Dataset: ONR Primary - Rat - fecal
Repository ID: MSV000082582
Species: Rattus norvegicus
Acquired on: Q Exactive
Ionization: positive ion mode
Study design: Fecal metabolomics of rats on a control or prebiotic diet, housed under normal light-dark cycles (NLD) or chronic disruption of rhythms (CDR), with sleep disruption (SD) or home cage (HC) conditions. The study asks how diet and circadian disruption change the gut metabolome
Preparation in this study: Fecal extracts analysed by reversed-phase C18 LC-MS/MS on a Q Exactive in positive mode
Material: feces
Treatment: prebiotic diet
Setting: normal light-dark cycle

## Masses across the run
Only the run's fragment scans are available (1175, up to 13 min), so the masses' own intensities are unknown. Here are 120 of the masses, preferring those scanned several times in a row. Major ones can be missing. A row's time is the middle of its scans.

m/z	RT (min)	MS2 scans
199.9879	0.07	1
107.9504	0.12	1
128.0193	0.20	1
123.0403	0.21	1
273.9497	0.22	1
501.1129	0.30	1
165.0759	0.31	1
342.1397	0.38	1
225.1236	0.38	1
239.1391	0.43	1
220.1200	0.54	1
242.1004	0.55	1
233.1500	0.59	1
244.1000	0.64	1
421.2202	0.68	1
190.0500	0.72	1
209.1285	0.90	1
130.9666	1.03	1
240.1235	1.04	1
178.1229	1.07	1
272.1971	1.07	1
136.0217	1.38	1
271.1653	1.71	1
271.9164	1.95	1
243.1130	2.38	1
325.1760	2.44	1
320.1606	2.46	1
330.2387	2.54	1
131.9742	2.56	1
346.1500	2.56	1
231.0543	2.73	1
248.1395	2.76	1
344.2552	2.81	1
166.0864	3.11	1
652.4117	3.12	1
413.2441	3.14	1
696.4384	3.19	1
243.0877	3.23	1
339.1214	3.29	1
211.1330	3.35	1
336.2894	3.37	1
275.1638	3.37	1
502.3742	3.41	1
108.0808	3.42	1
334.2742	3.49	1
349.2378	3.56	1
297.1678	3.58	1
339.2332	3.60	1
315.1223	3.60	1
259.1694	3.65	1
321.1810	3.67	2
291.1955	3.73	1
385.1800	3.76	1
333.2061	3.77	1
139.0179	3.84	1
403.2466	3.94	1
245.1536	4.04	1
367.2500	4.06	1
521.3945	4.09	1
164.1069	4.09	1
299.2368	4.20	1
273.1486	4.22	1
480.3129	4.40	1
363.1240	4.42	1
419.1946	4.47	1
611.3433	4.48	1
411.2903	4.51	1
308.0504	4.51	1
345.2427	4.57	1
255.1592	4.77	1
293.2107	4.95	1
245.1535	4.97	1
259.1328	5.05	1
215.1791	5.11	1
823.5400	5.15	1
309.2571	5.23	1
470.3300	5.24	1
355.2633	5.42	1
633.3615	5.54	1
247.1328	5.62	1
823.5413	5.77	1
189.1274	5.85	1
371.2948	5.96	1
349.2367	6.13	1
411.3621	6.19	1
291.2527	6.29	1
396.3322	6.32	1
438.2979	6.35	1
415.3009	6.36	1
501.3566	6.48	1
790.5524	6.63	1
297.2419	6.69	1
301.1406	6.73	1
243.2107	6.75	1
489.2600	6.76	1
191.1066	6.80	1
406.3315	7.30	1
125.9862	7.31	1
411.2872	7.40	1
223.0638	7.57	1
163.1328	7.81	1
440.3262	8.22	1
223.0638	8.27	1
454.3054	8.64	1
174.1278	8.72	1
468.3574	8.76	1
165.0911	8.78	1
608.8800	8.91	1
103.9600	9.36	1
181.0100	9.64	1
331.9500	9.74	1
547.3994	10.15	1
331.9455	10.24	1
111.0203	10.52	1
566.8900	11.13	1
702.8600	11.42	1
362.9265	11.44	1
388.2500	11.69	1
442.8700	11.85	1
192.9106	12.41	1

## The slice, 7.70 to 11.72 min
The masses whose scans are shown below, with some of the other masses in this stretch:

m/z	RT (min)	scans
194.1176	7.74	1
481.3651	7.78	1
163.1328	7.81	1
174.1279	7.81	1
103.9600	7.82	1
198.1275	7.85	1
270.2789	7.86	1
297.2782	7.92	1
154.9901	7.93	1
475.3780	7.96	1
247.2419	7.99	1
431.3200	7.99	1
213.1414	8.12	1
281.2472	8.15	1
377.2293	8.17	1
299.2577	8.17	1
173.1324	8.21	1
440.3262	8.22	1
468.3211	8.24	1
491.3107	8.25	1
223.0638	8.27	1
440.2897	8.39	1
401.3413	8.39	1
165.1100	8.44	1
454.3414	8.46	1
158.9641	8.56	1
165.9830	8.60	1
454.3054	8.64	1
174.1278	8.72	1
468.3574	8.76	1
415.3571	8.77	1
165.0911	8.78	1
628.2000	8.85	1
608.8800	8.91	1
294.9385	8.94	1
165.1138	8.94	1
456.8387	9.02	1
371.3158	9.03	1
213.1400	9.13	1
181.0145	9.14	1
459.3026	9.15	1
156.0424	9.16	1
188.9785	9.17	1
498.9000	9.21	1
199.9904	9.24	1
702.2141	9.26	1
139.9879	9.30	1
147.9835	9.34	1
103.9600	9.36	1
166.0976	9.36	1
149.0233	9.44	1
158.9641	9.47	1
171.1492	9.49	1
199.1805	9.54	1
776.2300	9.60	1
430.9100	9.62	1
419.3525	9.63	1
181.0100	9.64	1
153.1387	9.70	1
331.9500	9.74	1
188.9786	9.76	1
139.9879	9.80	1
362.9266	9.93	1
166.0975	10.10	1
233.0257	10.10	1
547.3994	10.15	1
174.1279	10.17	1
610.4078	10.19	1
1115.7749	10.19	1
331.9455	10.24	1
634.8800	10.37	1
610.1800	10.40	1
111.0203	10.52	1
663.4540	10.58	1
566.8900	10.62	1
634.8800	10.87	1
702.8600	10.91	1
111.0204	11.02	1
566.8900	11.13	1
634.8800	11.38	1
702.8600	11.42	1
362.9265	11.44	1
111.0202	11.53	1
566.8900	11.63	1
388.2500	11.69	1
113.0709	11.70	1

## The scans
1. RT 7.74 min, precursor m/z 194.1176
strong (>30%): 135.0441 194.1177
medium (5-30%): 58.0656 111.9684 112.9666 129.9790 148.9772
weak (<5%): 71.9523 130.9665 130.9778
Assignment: C11H16NO2+; most likely C11H16NO2 as [M]+. No structure assigned. (p = 0.75).
Annotated peaks:
  194.1177 precursor
  135.0441 C8H7O2+ (C3H9N lost)
  58.0656 C3H8N+ (C8H8O2 lost)
Structure candidates for C11H16NO2 [M]+, most likely first:
  (4-carboxyphenyl)methyl-trimethylazanium, C[N+](C)(C)Cc1ccc(C(=O)O)cc1 (0.53)
  other (0.47)

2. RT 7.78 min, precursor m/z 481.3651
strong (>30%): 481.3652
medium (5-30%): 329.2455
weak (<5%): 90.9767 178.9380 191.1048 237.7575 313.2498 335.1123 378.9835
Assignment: Tentative composition C30H50NaO3+. A better scan would help confirm this. (p = 0.69).
Annotated peaks:
  481.3652 precursor
  329.2455 C20H34NaO2+ (C10H16O lost)
  313.2498 C20H34NaO+ (C10H16O2 lost)
  191.1048 C10H16NaO2+

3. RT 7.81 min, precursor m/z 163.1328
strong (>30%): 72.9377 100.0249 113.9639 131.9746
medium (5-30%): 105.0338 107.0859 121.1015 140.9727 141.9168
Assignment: Formula: undetermined. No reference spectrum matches.

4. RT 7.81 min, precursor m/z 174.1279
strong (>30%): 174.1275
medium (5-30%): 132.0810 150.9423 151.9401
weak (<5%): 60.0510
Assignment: C12H16N+; most likely C12H15N as [M+H]+. No structure assigned.

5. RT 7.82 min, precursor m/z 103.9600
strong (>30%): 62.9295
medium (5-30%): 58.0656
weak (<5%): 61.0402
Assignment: Likely inorganic or metal-containing ion. A better scan would help confirm this. (p = 0.78)

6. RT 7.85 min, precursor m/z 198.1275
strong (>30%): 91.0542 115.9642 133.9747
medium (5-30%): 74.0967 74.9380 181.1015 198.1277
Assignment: Ion formula C14H16N+; adduct and structure open. Some main peaks are unassigned, so the spectrum may be mixed.

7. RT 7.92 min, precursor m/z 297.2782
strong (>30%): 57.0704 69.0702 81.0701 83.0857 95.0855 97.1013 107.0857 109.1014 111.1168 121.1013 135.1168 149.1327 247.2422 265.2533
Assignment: Tentatively the lipid FA 18:1 methyl ester (C19H36O2, [M+H]+). (p = 0.65).
Annotated peaks:
  265.2533 C18H33O+ (CH4O lost)
  247.2422 C18H31+
  149.1327 C11H17+
  135.1168 C10H15+
  121.1013 C9H13+
  111.1168 C8H15+ (C11H22O2 lost)
  109.1014 C8H13+ (C11H24O2 lost)
  107.0857 C8H11+
  97.1013 C7H13+
  95.0855 C7H11+
  83.0857 C6H11+
  81.0701 C6H9+
  69.0702 C5H9+
  57.0704 C4H9+

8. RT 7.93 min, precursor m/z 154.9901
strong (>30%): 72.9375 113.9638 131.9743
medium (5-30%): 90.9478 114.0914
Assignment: Likely inorganic or metal-containing ion. (p = 0.80)

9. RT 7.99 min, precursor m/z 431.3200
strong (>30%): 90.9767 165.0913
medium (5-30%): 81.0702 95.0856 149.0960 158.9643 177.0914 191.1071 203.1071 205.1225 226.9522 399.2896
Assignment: By mass alone: 95.0856 C7H11+, 81.0702 C6H9+. Formula: undetermined. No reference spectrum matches.

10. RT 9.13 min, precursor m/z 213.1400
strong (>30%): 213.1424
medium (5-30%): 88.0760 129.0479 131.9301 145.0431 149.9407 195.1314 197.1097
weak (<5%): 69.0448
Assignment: By mass alone: 69.0448 C3H5N2+. Formula: undetermined. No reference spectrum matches.

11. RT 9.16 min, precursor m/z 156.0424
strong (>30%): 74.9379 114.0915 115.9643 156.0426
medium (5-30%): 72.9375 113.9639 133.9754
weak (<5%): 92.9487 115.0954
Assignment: Likely inorganic or metal-containing ion. (p = 0.80)

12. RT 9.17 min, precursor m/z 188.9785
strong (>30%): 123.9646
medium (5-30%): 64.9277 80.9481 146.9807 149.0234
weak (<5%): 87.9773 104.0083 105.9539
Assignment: Likely inorganic or metal-containing ion. (p = 0.80)

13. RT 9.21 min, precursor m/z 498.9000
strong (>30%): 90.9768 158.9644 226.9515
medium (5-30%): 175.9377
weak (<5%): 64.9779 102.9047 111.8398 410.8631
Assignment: Likely salt cluster ion. (p = 0.96)

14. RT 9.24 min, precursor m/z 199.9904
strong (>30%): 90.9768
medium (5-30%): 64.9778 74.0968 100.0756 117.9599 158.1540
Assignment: Likely inorganic or metal-containing ion. (p = 0.80)

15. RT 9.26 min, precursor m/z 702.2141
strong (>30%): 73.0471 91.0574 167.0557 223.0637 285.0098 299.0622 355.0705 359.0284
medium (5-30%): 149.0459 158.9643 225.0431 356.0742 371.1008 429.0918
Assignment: Likely siloxane background ion. (p = 0.95)

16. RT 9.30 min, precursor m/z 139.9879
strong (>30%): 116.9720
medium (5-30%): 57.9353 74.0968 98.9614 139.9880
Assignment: Likely inorganic or metal-containing ion. A better scan would help confirm this. (p = 0.78)

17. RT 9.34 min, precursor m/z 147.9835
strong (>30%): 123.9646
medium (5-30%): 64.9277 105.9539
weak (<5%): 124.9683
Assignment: Likely inorganic or metal-containing ion. (p = 0.80)

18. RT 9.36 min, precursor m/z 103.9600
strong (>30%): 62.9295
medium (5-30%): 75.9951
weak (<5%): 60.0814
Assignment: Likely inorganic or metal-containing ion. A better scan would help confirm this. (p = 0.78)

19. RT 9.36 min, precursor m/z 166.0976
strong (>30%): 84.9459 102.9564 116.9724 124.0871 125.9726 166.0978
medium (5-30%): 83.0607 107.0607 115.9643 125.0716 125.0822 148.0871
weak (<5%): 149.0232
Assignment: C8H12N3O+; most likely C8H11N3O as [M+H]+. No structure assigned. Some main peaks are unassigned, so the spectrum may be mixed.

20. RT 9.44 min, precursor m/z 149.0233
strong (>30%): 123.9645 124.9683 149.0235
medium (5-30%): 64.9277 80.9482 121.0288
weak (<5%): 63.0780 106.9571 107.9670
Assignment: Ion formula C8H5O3+; adduct and structure open. A better scan would help confirm this.

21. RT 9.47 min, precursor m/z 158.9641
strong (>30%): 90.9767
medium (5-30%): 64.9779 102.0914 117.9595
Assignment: Likely salt cluster ion. (p = 0.80)

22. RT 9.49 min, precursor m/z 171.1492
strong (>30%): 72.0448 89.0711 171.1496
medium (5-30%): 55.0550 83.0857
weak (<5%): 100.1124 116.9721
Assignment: C9H19N2O+; most likely C9H18N2O as [M+H]+. No structure assigned. (p = 0.90).
Annotated peaks:
  171.1496 precursor
  100.1124 C6H14N+ (C3H5NO lost)
  89.0711 C3H9N2O+ (C6H10 lost)
  83.0857 C6H11+ (C3H8N2O lost)
  72.0448 C3H6NO+ (C6H13N lost)
  55.0550 C4H7+ (C5H12N2O lost)
Structure candidates for C9H18N2O [M+H]+, most likely first:
  3-Cyclohexyl-1,1-dimethylurea, CN(C)C(=O)NC1CCCCC1 (0.28)
  other (0.72)

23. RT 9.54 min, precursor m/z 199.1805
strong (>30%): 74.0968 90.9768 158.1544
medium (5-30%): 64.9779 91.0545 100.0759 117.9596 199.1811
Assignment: Tentative composition C11H23N2O+. (p = 0.61). Class: Organic carbonic acids and derivatives.
Annotated peaks:
  199.1811 precursor
  158.1544 C9H20NO+ (C2H3N lost)
  100.0759 C5H10NO+ (C6H13N lost)
  91.0545 C7H7+
  74.0968 C4H12N+ (C7H11NO lost)

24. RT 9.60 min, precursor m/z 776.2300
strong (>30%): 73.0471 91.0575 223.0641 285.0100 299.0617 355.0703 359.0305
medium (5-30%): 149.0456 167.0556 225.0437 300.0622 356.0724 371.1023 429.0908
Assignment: Likely siloxane background ion. (p = 0.95)

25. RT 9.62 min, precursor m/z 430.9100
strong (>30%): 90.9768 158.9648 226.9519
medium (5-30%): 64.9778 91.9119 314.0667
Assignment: Likely salt cluster ion. (p = 0.80)

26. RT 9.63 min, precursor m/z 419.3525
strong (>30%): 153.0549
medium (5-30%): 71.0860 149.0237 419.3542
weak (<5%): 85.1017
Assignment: C27H47O3+; most likely C27H46O3 as [M+H]+. No structure assigned. (p = 0.87).
Annotated peaks:
  419.3542 precursor
  153.0549 C8H9O3+
  85.1017 C6H13+
  71.0860 C5H11+
Structure candidates for C27H46O3 [M+H]+, most likely first:
  CCCCCCCCCCCCCCCCCCCCC1=CC(=O)C=C(OC)C1=O (in silico) (0.08)
  COc1c(O)cc(O)cc1CCC(C)CCCC(C)CCCC(C)CCC=C(C)C (0.04)
  other (0.88)

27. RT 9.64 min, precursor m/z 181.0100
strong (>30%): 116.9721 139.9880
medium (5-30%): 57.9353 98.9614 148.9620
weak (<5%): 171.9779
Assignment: Likely inorganic or metal-containing ion. (p = 0.80)

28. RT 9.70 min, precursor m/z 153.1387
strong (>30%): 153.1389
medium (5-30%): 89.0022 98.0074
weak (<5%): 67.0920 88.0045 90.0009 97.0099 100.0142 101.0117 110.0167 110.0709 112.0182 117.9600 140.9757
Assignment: Tentative composition C9H17N2+. Another ion of the same compound would help confirm this.

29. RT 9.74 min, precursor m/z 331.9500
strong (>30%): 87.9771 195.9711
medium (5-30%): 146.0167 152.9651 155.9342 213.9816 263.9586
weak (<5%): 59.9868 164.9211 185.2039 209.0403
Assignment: Likely inorganic or metal-containing ion. (p = 0.80)

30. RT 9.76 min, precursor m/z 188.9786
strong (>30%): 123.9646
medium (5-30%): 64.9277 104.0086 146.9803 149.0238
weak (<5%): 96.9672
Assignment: Likely inorganic or metal-containing ion. A better scan would help confirm this. (p = 0.78)

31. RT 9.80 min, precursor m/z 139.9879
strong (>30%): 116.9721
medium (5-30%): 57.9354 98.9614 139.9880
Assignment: Likely inorganic or metal-containing ion. (p = 0.80)

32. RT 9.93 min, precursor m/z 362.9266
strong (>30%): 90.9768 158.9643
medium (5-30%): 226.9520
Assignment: Likely salt cluster ion. (p = 0.94)

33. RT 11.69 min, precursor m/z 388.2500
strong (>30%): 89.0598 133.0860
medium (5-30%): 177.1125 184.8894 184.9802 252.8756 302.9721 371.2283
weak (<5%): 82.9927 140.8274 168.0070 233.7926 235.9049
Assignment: By mass alone: 133.0860 C6H13O3+, 89.0598 C4H9O2+. Formula: undetermined. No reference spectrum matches.

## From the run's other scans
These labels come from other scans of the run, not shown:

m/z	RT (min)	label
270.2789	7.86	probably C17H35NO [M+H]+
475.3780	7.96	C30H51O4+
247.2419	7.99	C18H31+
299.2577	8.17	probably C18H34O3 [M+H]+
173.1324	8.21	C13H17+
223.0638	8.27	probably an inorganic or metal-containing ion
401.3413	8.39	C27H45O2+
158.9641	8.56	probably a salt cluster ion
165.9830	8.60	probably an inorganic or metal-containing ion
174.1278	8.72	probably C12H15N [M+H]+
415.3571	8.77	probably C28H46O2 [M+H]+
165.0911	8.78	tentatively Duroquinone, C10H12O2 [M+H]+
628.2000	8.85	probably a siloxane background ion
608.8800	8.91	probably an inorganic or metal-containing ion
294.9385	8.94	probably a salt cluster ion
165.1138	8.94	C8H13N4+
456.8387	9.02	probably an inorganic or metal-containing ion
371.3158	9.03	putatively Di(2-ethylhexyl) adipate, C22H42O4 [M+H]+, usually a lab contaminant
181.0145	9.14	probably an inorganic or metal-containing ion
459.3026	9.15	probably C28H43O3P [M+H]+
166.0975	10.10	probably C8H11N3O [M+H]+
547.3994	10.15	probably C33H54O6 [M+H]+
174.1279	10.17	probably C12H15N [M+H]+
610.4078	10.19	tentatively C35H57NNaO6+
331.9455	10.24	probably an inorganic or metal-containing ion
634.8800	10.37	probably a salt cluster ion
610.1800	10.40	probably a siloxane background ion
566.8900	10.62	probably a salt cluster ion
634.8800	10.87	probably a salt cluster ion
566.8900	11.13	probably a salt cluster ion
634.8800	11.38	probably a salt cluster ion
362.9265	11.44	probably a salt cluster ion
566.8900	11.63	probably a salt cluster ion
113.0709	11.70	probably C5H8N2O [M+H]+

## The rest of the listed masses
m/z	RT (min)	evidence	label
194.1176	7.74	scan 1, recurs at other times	probably C11H16NO2 [M]+ (perhaps background, or a peak's tail)
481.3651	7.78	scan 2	tentatively C30H50NaO3+
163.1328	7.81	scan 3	unassigned
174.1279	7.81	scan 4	probably C12H15N [M+H]+
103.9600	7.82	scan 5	probably an inorganic or metal-containing ion
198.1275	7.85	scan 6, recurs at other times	probably C14H16N+ (the spectrum may be mixed) (perhaps background, or a peak's tail)
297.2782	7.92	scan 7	tentatively FA 18:1 methyl ester, C19H36O2 [M+H]+
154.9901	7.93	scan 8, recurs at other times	probably an inorganic or metal-containing ion (perhaps background, or a peak's tail)
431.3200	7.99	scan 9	unassigned
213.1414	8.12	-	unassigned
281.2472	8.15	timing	probably [M+H-H2O]+ of the molecule that gives 299.2577 (C18H34O3)
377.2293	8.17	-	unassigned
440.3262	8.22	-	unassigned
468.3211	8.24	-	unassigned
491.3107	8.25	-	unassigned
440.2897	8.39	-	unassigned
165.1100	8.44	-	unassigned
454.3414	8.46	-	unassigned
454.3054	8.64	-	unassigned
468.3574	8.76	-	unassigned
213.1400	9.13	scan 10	unassigned
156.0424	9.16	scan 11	probably an inorganic or metal-containing ion
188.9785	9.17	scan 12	probably an inorganic or metal-containing ion
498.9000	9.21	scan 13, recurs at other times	probably a salt cluster ion (perhaps background, or a peak's tail)
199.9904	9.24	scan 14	probably an inorganic or metal-containing ion
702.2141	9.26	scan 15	probably a siloxane background ion
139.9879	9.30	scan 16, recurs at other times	probably an inorganic or metal-containing ion (perhaps background, or a peak's tail)
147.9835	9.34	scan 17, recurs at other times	probably an inorganic or metal-containing ion (perhaps background, or a peak's tail)
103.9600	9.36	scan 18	probably an inorganic or metal-containing ion
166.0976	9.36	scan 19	probably C8H11N3O [M+H]+ (the spectrum may be mixed)
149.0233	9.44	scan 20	probably C8H5O3+
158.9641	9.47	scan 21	probably a salt cluster ion
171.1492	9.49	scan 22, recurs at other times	probably C9H18N2O [M+H]+ (perhaps background, or a peak's tail)
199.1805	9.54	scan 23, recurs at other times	tentatively C11H23N2O+ (perhaps background, or a peak's tail)
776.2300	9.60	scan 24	probably a siloxane background ion
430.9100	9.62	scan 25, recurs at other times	probably a salt cluster ion (perhaps background, or a peak's tail)
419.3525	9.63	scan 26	probably C27H46O3 [M+H]+
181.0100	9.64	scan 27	probably an inorganic or metal-containing ion
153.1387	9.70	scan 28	tentatively C9H17N2+
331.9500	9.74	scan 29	probably an inorganic or metal-containing ion
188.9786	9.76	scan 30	probably an inorganic or metal-containing ion
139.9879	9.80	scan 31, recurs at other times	probably an inorganic or metal-containing ion (perhaps background, or a peak's tail)
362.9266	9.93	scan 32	probably a salt cluster ion
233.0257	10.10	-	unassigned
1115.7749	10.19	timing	probably [2M+Na]+ of the molecule that gives 547.3994 (C33H54O6)
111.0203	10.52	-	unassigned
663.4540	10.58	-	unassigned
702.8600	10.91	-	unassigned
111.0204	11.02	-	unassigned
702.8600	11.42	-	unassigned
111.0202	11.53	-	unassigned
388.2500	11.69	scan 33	unassigned

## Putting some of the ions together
- At 8.17 min, 2 masses probably come from one molecule, C18H34O3: 299.2577 [M+H]+ and 281.2472 [M+H-H2O]+.
- At 10.15 min, 2 masses probably come from one molecule, C33H54O6: 547.3994 [M+H]+ and 1115.7749 [2M+Na]+.